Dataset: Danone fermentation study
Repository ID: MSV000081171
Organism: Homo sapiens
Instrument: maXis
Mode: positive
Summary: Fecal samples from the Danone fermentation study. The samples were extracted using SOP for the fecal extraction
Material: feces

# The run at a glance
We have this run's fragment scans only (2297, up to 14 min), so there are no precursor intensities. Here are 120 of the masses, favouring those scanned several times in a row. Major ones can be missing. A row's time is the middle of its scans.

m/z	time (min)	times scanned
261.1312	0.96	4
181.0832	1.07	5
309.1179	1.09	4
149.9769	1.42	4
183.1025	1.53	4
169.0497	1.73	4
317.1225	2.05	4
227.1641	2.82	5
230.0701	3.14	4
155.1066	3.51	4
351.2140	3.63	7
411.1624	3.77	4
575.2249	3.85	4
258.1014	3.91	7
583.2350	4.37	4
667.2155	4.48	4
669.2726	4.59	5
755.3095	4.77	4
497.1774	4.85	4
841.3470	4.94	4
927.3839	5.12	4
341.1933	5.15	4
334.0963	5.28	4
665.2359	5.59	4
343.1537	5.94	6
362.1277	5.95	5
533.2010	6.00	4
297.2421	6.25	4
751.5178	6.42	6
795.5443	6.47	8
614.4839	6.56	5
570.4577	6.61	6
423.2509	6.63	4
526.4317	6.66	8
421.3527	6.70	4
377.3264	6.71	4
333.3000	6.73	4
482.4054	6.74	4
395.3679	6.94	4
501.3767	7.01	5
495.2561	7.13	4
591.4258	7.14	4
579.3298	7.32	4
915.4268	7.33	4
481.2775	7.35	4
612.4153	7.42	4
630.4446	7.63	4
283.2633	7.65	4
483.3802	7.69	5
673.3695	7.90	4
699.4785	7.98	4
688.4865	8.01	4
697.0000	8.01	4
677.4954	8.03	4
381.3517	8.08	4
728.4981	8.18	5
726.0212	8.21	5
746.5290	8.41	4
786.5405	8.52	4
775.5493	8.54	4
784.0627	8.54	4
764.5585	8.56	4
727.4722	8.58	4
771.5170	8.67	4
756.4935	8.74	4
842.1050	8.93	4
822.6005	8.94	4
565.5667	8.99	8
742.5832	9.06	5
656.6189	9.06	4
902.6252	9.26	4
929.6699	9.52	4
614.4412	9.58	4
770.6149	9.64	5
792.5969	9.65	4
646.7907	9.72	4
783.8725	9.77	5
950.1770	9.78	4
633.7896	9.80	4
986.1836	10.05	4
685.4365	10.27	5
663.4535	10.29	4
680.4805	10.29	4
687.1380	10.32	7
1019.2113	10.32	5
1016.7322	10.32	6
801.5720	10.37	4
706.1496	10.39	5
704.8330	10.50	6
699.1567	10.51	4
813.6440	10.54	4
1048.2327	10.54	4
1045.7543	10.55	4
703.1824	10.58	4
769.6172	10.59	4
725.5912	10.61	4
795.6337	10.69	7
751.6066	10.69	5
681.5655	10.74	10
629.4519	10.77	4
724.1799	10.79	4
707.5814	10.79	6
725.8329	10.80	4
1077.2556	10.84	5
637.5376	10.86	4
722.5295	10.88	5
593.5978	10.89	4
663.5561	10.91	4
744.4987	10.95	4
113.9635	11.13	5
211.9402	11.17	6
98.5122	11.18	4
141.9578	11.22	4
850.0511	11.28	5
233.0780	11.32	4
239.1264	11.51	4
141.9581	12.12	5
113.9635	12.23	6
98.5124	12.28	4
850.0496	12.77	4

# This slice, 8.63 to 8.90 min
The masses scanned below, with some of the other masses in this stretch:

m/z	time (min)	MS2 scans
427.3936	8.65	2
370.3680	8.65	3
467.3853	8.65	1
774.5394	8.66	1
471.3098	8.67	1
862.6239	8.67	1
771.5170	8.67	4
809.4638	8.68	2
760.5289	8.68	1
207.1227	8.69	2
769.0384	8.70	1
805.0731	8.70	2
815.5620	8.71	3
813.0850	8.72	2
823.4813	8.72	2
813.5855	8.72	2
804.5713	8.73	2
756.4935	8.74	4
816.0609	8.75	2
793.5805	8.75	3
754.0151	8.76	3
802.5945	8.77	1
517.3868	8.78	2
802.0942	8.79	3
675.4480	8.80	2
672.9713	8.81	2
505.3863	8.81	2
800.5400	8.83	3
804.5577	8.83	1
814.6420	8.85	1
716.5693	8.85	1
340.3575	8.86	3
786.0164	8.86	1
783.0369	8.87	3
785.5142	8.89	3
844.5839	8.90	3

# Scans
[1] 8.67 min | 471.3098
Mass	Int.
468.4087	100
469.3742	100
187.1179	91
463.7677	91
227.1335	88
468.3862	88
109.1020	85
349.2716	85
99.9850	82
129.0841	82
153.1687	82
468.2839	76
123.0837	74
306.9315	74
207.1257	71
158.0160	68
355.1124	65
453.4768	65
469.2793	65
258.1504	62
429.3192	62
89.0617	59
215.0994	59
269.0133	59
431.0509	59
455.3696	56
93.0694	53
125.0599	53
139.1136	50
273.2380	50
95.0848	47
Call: Best ion formula, uncertain: C29H43O5+. This spectrum alone may not be enough to confirm it.

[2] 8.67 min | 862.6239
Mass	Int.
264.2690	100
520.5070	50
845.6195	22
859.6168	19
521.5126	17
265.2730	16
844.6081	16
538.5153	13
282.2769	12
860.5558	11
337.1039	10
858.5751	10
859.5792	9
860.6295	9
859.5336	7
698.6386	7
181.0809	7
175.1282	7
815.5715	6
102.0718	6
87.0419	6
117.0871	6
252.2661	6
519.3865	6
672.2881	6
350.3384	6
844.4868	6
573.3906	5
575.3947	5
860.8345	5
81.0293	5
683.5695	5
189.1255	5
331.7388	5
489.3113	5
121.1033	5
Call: Probably Hex2Cer 34:1;O2, C46H87NO13, as [M+H]+. Confidence 0.85.
Peaks: m/z 845.6195 C46H87NO12+•; m/z 844.6081 C46H86NO12+ (loss of H2O); m/z 538.5153 C34H68NO3+; m/z 520.5070 C34H66NO2+; m/z 519.3865 C28H55O8+; m/z 282.2769 C18H36NO+; m/z 264.2690 C18H34N+

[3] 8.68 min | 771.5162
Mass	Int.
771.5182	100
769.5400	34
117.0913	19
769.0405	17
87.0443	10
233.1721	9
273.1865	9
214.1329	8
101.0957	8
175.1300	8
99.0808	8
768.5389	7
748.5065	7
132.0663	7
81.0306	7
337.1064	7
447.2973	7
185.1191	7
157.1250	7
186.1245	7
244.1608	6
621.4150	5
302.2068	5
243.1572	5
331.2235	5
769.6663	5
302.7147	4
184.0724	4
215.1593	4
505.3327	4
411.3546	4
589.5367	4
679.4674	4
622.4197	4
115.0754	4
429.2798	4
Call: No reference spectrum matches. Formula: undetermined. By mass alone: 117.0913 C6H13O2+, 115.0754 C6H11O2+, 99.0808 C6H11O+, 87.0443 C4H7O2+.

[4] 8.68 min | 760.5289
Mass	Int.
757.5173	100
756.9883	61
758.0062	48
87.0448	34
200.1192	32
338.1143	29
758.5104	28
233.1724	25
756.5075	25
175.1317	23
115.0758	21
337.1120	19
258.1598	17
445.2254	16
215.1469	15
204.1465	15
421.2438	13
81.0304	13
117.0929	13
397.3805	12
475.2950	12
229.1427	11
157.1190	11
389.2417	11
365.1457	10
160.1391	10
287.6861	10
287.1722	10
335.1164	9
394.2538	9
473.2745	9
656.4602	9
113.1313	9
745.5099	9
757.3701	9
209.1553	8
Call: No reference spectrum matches. Formula: undetermined. By mass alone: 115.0758 C6H11O2+, 113.1313 C8H17+.

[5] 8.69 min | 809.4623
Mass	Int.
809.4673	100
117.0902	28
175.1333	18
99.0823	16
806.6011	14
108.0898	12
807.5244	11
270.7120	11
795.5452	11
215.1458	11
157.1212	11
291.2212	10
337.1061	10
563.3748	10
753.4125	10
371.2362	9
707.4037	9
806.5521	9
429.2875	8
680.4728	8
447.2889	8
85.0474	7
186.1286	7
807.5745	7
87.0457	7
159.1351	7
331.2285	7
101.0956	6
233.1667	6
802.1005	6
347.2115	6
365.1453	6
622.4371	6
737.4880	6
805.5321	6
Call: Best ion formula, uncertain: C43H69O14+. A better scan would help confirm this.

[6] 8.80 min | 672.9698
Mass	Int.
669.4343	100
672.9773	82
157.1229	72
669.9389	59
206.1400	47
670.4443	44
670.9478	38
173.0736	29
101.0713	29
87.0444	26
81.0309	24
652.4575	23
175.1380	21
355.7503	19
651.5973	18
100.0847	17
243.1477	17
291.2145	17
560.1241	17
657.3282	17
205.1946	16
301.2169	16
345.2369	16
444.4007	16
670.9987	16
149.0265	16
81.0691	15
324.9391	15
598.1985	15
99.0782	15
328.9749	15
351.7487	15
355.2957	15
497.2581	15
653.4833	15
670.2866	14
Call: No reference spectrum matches. Formula: undetermined. By mass alone: 101.0713 C4H9N2O+, 87.0444 C4H7O2+, 81.0691 C6H9+.

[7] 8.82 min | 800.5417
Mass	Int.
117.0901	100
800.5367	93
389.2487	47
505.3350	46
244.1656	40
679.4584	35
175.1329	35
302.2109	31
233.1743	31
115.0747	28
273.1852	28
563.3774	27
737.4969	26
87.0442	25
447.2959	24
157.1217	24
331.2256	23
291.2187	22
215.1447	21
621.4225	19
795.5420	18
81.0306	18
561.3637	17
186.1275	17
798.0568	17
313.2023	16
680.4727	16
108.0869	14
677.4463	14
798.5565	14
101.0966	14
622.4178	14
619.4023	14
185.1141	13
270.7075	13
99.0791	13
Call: Best ion formula, uncertain: C43H79NO10P+. A better scan would help confirm this. Confidence 0.72.
Peaks: m/z 800.5367 C43H79NO10P+ precursor; m/z 737.4969 C41H72NO8P+•; m/z 679.4584 C38H66NO7P+•; m/z 331.2256 C21H31O3+; m/z 313.2023 C20H27NO2+•; m/z 302.2109 C19H28NO2+; m/z 291.2187 C18H29NO2+•; m/z 273.1852 C18H25O2+; m/z 233.1743 C12H25O4+; m/z 186.1275 C13H16N+; m/z 175.1329 C9H19O3+; m/z 157.1217 C9H17O2+; m/z 117.0901 C6H13O2+; m/z 115.0747 C6H11O2+; m/z 101.0966 C6H13O+; m/z 99.0791 C6H11O+; m/z 87.0442 C4H7O2+

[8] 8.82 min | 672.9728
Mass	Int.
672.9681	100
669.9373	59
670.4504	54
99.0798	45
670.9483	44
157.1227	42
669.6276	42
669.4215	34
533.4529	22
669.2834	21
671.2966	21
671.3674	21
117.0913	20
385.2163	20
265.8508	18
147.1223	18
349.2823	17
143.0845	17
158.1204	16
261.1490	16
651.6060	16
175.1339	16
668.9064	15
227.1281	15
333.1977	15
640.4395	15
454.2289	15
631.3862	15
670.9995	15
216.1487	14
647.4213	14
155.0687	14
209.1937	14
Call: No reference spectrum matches. Formula: undetermined. By mass alone: 157.1227 C9H17O2+, 143.0845 C11H11+, 117.0913 C6H13O2+.

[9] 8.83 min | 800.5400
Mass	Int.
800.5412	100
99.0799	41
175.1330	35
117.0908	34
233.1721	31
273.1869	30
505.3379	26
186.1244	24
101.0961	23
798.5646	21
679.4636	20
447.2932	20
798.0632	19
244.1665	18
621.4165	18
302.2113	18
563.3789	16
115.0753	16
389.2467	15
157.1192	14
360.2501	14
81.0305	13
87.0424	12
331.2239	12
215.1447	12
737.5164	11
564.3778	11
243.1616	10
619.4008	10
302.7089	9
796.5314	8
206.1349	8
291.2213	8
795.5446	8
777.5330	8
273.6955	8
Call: Best ion formula, uncertain: C43H79NO10P+. A better scan would help confirm this. Confidence 0.70.
Peaks: m/z 800.5412 C43H79NO10P+ precursor; m/z 621.4165 C35H60NO6P+•; m/z 564.3778 C32H55NO5P+; m/z 389.2467 C27H33O2+; m/z 331.2239 C21H31O3+; m/z 302.2113 C19H28NO2+; m/z 243.1616 C16H21NO+•; m/z 175.1330 C9H19O3+; m/z 117.0908 C6H13O2+; m/z 115.0753 C6H11O2+; m/z 101.0961 C6H13O+; m/z 99.0799 C6H11O+

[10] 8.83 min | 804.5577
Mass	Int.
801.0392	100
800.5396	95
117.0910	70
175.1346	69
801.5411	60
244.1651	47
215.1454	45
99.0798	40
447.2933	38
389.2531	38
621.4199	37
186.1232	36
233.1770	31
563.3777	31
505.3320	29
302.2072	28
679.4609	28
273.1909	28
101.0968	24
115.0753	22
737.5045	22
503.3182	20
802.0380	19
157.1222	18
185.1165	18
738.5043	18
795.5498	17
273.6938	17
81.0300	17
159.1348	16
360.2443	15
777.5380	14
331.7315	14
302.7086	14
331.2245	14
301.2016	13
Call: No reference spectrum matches. Formula: undetermined. By mass alone: 157.1222 C9H17O2+, 117.0910 C6H13O2+, 115.0753 C6H11O2+.

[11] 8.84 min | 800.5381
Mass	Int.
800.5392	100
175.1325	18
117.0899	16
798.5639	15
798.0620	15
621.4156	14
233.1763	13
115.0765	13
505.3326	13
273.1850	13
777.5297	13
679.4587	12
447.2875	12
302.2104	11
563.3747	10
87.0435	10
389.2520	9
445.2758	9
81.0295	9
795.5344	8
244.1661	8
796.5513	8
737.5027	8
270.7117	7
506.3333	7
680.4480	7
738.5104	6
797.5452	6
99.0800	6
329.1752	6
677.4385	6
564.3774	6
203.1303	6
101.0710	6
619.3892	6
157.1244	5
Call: Best ion formula, uncertain: C43H79NO10P+. A better scan would help confirm this. Confidence 0.66.
Peaks: m/z 800.5392 C43H79NO10P+ precursor; m/z 680.4480 C34H67NO10P+; m/z 679.4587 C38H66NO7P+•; m/z 677.4385 C35H66O10P+; m/z 621.4156 C35H60NO6P+•; m/z 564.3774 C32H55NO5P+; m/z 447.2875 C23H44O6P+; m/z 389.2520 C20H37O7+; m/z 329.1752 C20H25O4+; m/z 302.2104 C19H28NO2+; m/z 273.1850 C18H25O2+; m/z 233.1763 C15H23NO+•; m/z 203.1303 C13H17NO+•; m/z 175.1325 C9H19O3+; m/z 117.0899 C6H13O2+; m/z 99.0800 C6H11O+; m/z 87.0435 C4H7O2+

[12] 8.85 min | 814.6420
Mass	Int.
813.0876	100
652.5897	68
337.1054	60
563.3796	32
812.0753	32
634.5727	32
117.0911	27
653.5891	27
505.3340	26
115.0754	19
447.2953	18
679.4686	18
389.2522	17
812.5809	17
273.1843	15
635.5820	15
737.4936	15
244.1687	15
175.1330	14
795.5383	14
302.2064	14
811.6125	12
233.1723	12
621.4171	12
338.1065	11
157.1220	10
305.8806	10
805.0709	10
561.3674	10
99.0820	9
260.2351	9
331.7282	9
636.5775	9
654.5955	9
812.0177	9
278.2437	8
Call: Best ion formula, uncertain: C46H88NO10+.

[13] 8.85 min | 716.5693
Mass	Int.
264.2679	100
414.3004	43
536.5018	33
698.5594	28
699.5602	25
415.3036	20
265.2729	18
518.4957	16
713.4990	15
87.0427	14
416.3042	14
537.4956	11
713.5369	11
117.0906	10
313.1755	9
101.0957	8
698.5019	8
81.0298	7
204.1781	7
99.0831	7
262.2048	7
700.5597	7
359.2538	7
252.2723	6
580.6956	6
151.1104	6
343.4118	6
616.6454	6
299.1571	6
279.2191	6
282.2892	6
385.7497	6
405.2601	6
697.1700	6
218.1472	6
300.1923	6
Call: C40H78NO9+; most likely C40H77NO9 as [M+H]+. No structure assigned. Confidence 0.87. Class: Sphingolipids.
Peaks: m/z 536.5018 C34H66NO3+; m/z 264.2679 C18H34N+; m/z 151.1104 C10H15O+; m/z 117.0906 C6H13O2+; m/z 101.0957 C6H13O+

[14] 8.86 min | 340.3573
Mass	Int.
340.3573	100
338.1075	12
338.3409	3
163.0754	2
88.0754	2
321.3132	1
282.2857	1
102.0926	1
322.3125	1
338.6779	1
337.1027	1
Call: Best ion formula, uncertain: C22H46NO+.

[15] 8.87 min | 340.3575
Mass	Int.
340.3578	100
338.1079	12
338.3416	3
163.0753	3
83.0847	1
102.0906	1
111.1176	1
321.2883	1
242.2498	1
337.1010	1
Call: Best ion formula, uncertain: C22H46NO+.

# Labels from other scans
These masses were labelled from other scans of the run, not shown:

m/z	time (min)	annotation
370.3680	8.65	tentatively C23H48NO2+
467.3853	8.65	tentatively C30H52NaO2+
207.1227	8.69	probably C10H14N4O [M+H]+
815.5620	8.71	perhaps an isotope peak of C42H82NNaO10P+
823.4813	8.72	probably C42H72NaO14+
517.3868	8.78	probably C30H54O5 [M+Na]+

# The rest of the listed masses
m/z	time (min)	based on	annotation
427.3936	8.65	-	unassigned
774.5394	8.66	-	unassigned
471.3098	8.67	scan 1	tentatively C29H43O5+
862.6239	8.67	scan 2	likely Hex2Cer 34:1;O2, C46H87NO13 [M+H]+
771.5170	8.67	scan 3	unassigned
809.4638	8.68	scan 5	tentatively C43H69O14+
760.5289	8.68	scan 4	unassigned
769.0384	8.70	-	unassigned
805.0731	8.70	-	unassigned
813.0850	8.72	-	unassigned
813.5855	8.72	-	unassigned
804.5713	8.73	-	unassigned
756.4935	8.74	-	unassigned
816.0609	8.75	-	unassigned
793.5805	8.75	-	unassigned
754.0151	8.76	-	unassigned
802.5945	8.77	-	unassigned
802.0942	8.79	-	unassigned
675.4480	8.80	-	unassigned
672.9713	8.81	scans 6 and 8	unassigned
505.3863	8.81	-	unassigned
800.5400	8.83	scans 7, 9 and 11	tentatively C43H79NO10P+
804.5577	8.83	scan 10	unassigned
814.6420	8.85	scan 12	tentatively C46H88NO10+
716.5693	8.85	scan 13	probably C40H77NO9 [M+H]+
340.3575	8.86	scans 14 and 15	tentatively C22H46NO+
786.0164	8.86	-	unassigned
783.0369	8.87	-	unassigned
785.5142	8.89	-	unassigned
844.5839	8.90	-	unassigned